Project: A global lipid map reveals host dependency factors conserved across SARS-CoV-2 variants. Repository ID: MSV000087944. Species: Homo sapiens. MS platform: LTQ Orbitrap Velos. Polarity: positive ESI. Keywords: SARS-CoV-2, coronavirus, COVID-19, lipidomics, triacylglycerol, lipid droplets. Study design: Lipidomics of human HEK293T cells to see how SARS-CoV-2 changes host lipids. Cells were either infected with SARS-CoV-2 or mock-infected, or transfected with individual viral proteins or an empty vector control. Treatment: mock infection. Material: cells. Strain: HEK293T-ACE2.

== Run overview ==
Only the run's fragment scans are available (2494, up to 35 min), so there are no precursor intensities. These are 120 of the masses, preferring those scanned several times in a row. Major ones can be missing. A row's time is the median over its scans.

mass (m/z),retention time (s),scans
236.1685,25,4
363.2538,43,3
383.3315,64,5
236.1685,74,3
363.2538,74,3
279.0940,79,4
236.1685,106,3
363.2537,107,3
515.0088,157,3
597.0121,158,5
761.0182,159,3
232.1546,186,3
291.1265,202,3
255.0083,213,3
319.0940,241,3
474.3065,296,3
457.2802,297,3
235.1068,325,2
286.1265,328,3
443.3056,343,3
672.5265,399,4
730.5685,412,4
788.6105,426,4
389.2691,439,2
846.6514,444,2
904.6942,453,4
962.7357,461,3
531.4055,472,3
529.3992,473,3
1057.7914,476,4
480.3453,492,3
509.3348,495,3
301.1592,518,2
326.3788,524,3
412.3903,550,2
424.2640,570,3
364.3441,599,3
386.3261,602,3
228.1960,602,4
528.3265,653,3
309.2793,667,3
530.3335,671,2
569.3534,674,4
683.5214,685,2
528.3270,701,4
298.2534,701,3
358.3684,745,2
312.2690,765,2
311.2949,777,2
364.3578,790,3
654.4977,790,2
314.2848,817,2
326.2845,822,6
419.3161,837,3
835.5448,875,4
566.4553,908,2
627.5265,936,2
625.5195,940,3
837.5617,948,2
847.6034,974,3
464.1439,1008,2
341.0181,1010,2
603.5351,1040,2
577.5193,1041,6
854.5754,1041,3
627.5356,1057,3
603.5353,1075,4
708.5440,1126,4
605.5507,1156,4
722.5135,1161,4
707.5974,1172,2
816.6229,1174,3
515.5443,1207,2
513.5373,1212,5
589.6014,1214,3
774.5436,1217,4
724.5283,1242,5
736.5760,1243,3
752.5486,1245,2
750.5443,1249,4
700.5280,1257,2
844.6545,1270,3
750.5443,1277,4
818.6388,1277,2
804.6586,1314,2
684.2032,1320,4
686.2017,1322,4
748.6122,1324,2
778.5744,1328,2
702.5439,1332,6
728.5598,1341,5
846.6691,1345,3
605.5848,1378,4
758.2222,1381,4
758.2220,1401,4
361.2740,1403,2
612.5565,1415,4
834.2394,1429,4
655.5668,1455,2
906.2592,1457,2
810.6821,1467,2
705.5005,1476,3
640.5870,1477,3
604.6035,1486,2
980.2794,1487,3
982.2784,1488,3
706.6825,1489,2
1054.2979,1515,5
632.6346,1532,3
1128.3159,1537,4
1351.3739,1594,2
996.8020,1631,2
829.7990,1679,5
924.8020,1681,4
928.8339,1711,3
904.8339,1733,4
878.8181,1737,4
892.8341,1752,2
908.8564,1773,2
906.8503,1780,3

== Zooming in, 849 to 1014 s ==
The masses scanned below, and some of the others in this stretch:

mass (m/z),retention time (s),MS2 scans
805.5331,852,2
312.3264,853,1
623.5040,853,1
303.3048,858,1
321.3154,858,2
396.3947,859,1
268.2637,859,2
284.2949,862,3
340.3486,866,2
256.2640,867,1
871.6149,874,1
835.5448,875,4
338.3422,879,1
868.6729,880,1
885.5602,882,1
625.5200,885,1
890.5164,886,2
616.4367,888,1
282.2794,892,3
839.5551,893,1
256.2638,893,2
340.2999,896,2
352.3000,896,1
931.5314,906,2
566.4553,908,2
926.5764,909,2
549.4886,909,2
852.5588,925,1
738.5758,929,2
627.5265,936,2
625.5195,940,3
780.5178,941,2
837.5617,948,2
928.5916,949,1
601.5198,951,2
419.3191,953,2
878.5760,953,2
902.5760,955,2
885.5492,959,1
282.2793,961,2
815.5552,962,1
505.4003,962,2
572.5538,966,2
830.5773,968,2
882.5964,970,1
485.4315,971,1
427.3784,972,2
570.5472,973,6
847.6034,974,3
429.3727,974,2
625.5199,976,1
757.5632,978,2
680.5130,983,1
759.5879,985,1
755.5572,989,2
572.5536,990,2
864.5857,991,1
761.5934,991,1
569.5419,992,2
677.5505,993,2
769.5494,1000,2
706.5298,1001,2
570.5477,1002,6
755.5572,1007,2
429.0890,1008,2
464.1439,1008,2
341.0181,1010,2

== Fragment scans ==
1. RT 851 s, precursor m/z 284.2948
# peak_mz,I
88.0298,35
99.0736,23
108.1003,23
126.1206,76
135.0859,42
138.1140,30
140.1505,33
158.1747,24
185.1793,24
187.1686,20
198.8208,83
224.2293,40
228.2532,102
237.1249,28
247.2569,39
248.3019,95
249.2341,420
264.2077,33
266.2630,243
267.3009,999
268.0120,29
Ion formula probably C18H38NO+. Much of the strong signal is not assigned to this ion.

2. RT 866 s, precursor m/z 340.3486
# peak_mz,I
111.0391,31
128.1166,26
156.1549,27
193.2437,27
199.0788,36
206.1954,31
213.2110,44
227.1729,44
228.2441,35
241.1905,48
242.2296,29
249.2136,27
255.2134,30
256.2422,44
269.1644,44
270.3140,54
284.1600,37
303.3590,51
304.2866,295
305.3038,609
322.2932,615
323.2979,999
Ion formula probably C22H44NO+. The selected precursor is its M+2 isotope peak.

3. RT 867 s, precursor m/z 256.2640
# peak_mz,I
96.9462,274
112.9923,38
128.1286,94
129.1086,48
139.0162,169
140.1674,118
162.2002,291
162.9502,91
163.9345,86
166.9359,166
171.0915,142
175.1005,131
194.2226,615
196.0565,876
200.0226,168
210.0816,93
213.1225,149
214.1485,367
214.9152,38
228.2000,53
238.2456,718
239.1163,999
Ion formula probably C16H34NO+. This scan alone may not settle the call. Much of the strong signal is not assigned to this ion.

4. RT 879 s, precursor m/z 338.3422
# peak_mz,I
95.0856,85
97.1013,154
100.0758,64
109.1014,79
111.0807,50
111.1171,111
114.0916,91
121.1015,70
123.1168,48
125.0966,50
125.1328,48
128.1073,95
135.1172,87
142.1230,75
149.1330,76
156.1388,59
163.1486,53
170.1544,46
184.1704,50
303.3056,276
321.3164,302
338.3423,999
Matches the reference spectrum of FA 22:1 amide: C22H43NO, ion [M+H]+.
Annotated peaks: 338.3423 C22H44NO+ precursor; 321.3164 C22H41O+ (loss of NH3); 303.3056 C22H39+ (loss of H2O + NH3); 184.1704 C11H22NO+; 170.1544 C10H20NO+; 163.1486 C12H19+; 156.1388 C9H18NO+; 149.1330 C11H17+; 142.1230 C8H16NO+; 135.1172 C10H15+; 128.1073 C7H14NO+; 125.1328 C9H17+; 125.0966 C8H13O+; 123.1168 C9H15+; 121.1015 C9H13+; 114.0916 C6H12NO+; 111.1171 C8H15+; 111.0807 C7H11O+; 109.1014 C8H13+; 100.0758 C5H10NO+; 97.1013 C7H13+; 95.0856 C7H11+

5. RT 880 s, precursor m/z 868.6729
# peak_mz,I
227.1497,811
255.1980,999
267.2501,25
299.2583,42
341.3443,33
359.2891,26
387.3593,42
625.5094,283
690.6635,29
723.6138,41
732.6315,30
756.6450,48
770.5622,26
Ion formula C46H94NO13+; adduct and structure open. This scan alone may not settle the call.

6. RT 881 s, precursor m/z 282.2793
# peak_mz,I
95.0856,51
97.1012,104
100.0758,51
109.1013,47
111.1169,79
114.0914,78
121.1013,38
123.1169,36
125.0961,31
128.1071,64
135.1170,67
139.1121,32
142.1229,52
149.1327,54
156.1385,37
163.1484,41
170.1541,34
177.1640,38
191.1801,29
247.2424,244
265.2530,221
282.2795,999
A weak lead: FA 18:1 amide, C18H35NO, [M+H]+. Estimated probability 0.61.
Annotated peaks: 282.2795 C18H36NO+ precursor; 265.2530 C18H33O+ (loss of NH3); 247.2424 C18H31+ (loss of H2O + NH3); 170.1541 C10H20NO+; 156.1385 C9H18NO+; 149.1327 C11H17+; 142.1229 C8H16NO+; 139.1121 C9H15O+; 135.1170 C10H15+; 128.1071 C7H14NO+; 125.0961 C8H13O+; 123.1169 C9H15+; 121.1013 C9H13+; 114.0914 C6H12NO+; 111.1169 C8H15+; 109.1013 C8H13+; 100.0758 C5H10NO+; 97.1012 C7H13+; 95.0856 C7H11+

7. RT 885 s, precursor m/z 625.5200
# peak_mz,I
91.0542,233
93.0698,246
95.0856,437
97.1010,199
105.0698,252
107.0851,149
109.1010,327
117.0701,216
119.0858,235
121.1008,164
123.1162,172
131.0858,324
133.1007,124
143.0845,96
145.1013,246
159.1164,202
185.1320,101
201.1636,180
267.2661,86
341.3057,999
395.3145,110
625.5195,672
Ion formula probably C41H69O4+.
Annotated peaks: 625.5195 C41H69O4+ precursor; 341.3057 C21H41O3+; 201.1636 C15H21+; 185.1320 C14H17+; 159.1164 C12H15+; 145.1013 C11H13+; 133.1007 C10H13+; 131.0858 C10H11+; 123.1162 C9H15+; 121.1008 C9H13+; 119.0858 C9H11+; 117.0701 C9H9+; 109.1010 C8H13+; 107.0851 C8H11+; 105.0698 C8H9+; 97.1010 C7H13+; 95.0856 C7H11+; 93.0698 C7H9+; 91.0542 C7H7+

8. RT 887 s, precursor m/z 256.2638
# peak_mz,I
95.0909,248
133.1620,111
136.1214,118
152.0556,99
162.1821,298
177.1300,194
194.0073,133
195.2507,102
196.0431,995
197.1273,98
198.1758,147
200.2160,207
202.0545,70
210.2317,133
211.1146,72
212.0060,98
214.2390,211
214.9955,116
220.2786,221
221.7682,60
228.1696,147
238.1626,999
Ion formula probably C16H34NO+. May be an in-source fragment. Much of the strong signal is not assigned to this ion.

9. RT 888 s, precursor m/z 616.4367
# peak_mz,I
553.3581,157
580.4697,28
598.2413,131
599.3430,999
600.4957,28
Ion formula C40H58NO4+; adduct and structure open. This scan alone may not settle the call. Much of the strong signal is not assigned to this ion.

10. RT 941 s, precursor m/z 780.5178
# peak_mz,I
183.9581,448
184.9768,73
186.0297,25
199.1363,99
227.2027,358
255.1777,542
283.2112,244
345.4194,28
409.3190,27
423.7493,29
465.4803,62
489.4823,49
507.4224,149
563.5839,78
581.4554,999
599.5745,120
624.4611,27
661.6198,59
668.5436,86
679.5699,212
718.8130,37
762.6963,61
A weak lead: PA 40:7;O, C43H71O9P, [M+NH4]+.

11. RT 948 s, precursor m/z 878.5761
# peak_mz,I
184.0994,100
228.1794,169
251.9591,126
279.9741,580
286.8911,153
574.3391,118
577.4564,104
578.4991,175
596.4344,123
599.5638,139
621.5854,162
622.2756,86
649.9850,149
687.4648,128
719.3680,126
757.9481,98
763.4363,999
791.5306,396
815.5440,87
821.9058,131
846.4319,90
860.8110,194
Ion formula probably C45H85NO13P+. This scan alone may not settle the call.

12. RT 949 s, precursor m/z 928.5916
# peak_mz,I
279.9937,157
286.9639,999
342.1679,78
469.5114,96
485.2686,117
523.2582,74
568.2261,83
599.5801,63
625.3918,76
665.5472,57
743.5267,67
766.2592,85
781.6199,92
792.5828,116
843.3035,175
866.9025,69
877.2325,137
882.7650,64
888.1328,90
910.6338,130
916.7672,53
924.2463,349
Ion formula probably C49H87NO13P+. This scan alone may not settle the call.

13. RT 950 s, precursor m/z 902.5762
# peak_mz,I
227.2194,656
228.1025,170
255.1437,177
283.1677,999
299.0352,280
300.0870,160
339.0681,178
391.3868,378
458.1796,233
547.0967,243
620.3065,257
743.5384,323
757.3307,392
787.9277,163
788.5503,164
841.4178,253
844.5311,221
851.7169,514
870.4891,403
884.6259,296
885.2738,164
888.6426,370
Ion formula probably C47H85NO13P+. Much of the strong signal is not assigned to this ion.

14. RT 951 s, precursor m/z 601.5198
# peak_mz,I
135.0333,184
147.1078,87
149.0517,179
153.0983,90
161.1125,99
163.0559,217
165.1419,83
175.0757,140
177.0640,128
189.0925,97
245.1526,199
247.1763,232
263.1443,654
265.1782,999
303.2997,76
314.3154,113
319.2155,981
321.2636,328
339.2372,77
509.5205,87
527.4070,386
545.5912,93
Ion formula probably C39H69O4+. This scan alone may not settle the call. Much of the strong signal is not assigned to this ion.

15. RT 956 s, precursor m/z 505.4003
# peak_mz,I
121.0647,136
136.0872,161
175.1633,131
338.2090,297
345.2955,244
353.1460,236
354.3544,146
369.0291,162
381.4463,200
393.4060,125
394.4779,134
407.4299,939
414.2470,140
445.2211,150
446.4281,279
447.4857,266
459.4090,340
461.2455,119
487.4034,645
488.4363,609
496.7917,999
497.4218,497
Ion formula probably C30H53N2O4+. This scan alone may not settle the call. Much of the strong signal is not assigned to this ion.

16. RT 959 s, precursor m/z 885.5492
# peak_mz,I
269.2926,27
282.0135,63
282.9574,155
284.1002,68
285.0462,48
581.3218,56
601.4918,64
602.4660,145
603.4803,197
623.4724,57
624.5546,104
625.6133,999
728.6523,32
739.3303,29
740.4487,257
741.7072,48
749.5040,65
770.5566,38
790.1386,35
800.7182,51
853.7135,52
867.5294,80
Ion formula probably C47H82O13P+. This ion alone may not settle the call. Much of the strong signal is not assigned to this ion.

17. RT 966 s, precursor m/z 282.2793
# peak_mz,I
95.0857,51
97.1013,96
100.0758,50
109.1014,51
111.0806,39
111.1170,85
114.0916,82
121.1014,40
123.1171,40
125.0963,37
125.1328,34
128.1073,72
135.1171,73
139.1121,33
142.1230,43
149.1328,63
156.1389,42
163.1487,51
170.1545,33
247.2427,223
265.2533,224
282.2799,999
A weak lead: FA 18:1 amide, C18H35NO, [M+H]+. Estimated probability 0.61.
Annotated peaks: 282.2799 C18H36NO+ precursor; 265.2533 C18H33O+ (loss of NH3); 247.2427 C18H31+ (loss of H2O + NH3); 170.1545 C10H20NO+; 156.1389 C9H18NO+; 149.1328 C11H17+; 142.1230 C8H16NO+; 139.1121 C9H15O+; 135.1171 C10H15+; 128.1073 C7H14NO+; 125.1328 C9H17+; 125.0963 C8H13O+; 123.1171 C9H15+; 121.1014 C9H13+; 114.0916 C6H12NO+; 111.1170 C8H15+; 111.0806 C7H11O+; 109.1014 C8H13+; 100.0758 C5H10NO+; 97.1013 C7H13+; 95.0857 C7H11+

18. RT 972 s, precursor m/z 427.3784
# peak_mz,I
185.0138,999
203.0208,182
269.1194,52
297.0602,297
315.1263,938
Ion formula C26H51O4+; adduct and structure open. This scan alone may not settle the call. Much of the strong signal is not assigned to this ion.

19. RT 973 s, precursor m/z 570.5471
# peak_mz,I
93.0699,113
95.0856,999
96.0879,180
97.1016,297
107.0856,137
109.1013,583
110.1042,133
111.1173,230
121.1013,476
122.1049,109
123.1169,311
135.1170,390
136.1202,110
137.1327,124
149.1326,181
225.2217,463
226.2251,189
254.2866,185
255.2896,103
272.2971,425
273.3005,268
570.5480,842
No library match. Formula candidates: C35H72NO4+ 0.52. If C35H72NO4+: peaks explained: 225.2217 C15H29O+, 149.1326 C11H17+, 137.1327 C10H17+, 135.1170 C10H15+, 123.1169 C9H15+, 121.1013 C9H13+, 111.1173 C8H15+, 109.1013 C8H13+, 107.0856 C8H11+, 97.1016 C7H13+, 95.0856 C7H11+, 93.0699 C7H9+.

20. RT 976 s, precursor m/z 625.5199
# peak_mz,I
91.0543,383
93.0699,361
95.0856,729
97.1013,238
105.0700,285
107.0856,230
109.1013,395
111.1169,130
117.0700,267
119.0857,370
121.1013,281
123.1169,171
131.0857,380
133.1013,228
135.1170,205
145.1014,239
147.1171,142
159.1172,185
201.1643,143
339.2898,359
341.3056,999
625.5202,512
Ion formula probably C41H69O4+.
Annotated peaks: 625.5202 C41H69O4+ precursor; 341.3056 C21H41O3+; 339.2898 C21H39O3+; 201.1643 C15H21+; 159.1172 C12H15+; 147.1171 C11H15+; 145.1014 C11H13+; 135.1170 C10H15+; 133.1013 C10H13+; 131.0857 C10H11+; 123.1169 C9H15+; 121.1013 C9H13+; 119.0857 C9H11+; 117.0700 C9H9+; 111.1169 C8H15+; 109.1013 C8H13+; 107.0856 C8H11+; 105.0700 C8H9+; 97.1013 C7H13+; 95.0856 C7H11+; 93.0699 C7H9+; 91.0543 C7H7+

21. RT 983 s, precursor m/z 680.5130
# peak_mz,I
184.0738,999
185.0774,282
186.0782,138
Ion formula probably C36H73NO8P+. The selected precursor is its M+2 isotope peak. Estimated probability 0.57.

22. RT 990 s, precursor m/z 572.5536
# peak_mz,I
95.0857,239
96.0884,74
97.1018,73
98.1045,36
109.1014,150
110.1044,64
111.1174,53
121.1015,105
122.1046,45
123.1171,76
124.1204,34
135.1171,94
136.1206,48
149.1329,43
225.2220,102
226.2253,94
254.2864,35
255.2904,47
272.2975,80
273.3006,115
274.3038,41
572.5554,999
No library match. Formula: undetermined. Fragments with one fitting formula: 149.1329 C11H17+, 135.1171 C10H15+, 123.1171 C9H15+, 121.1015 C9H13+, 111.1174 C8H15+, 109.1014 C8H13+, 97.1018 C7H13+, 95.0857 C7H11+.

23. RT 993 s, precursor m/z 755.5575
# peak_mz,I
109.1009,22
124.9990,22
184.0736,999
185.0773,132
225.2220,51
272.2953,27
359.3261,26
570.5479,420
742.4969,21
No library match. Formula candidates: C45H75N2O7+ 0.25.

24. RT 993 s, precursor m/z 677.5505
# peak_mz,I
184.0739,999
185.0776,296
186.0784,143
Likely inorganic or metal-containing ion. This scan alone may not settle the call. Estimated probability 0.78.

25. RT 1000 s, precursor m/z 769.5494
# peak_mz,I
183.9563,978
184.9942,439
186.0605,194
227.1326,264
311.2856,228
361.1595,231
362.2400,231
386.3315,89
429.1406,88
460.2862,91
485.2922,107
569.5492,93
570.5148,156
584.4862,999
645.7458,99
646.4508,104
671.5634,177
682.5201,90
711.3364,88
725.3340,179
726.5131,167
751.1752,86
Ion formula probably C42H78N2O8P+. This scan alone may not settle the call.

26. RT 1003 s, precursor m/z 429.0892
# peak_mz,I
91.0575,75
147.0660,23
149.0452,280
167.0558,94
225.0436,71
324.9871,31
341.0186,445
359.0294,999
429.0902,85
Likely siloxane background ion. Estimated probability 0.95.

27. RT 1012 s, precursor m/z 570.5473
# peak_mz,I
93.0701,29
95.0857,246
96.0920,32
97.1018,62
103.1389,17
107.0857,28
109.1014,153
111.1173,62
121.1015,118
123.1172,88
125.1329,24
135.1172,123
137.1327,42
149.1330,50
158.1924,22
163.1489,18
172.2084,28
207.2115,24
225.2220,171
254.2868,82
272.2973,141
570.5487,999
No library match. Formula candidates: C35H72NO4+ 0.41. Fragments with one fitting formula: 163.1489 C12H19+, 149.1330 C11H17+, 137.1327 C10H17+, 135.1172 C10H15+, 125.1329 C9H17+, 123.1172 C9H15+, 121.1015 C9H13+, 111.1173 C8H15+, 109.1014 C8H13+, 107.0857 C8H11+, 97.1018 C7H13+, 95.0857 C7H11+, 93.0701 C7H9+.

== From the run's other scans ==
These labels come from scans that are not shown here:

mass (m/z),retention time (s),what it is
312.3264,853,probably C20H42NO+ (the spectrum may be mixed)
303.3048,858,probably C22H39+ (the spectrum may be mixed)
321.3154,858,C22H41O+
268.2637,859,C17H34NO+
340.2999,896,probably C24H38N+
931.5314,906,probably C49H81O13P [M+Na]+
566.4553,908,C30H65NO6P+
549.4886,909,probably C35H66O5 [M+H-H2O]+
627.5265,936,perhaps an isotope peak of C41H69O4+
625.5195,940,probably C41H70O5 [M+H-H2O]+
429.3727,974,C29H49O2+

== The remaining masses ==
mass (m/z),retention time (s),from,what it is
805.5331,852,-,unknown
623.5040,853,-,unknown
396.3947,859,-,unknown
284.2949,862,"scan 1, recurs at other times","tentatively C18H38NO+ (the spectrum may be mixed) (perhaps background, or a peak's tail)"
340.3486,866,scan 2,perhaps an isotope peak of C22H44NO+
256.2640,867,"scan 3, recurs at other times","tentatively C16H34NO+ (the spectrum may be mixed) (perhaps background, or a peak's tail)"
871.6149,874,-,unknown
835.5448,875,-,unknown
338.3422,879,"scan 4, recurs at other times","putatively FA 22:1 amide, C22H43NO [M+H]+, usually a lab contaminant (perhaps background, or a peak's tail)"
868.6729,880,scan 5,probably C46H94NO13+
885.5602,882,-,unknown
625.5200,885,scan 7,tentatively C41H69O4+
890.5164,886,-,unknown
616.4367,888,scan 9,probably C40H58NO4+ (the spectrum may be mixed)
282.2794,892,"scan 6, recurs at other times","tentatively FA 18:1 amide, C18H35NO [M+H]+, usually a lab contaminant (perhaps background, or a peak's tail)"
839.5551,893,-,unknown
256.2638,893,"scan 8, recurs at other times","tentatively C16H34NO+ (the spectrum may be mixed) (perhaps background, or a peak's tail)"
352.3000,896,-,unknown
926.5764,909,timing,probably [M+NH4]+ of the molecule that gives 931.5314 (C49H81O13P)
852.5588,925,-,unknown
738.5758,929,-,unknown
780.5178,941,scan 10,"tentatively PA 40:7;O, C43H71O9P [M+NH4]+"
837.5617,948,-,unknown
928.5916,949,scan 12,tentatively C49H87NO13P+
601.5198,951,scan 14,tentatively C39H69O4+ (the spectrum may be mixed)
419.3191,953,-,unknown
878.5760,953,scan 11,tentatively C45H85NO13P+
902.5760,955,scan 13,tentatively C47H85NO13P+ (the spectrum may be mixed)
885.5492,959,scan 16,tentatively C47H82O13P+ (the spectrum may be mixed)
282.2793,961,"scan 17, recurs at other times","tentatively FA 18:1 amide, C18H35NO [M+H]+, usually a lab contaminant (perhaps background, or a peak's tail)"
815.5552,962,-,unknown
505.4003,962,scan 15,tentatively C30H53N2O4+ (the spectrum may be mixed)
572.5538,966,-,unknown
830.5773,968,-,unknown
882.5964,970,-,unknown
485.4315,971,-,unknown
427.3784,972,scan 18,probably C26H51O4+ (the spectrum may be mixed)
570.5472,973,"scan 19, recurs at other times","unknown (perhaps background, or a peak's tail)"
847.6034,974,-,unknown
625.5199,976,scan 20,tentatively C41H69O4+
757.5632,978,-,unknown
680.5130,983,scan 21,perhaps an isotope peak of C36H73NO8P+
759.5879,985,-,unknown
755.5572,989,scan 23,unknown
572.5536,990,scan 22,unknown
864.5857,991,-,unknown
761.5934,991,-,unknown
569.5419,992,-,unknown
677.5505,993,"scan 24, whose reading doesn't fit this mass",unknown
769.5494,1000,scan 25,tentatively C42H78N2O8P+
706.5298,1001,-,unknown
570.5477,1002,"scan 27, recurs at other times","unknown (perhaps background, or a peak's tail)"
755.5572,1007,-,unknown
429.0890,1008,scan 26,probably a siloxane background ion
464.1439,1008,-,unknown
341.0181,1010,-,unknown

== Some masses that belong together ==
- At 906 s, 2 masses probably come from one molecule, C49H81O13P: 931.5314 [M+Na]+ and 926.5764 [M+NH4]+.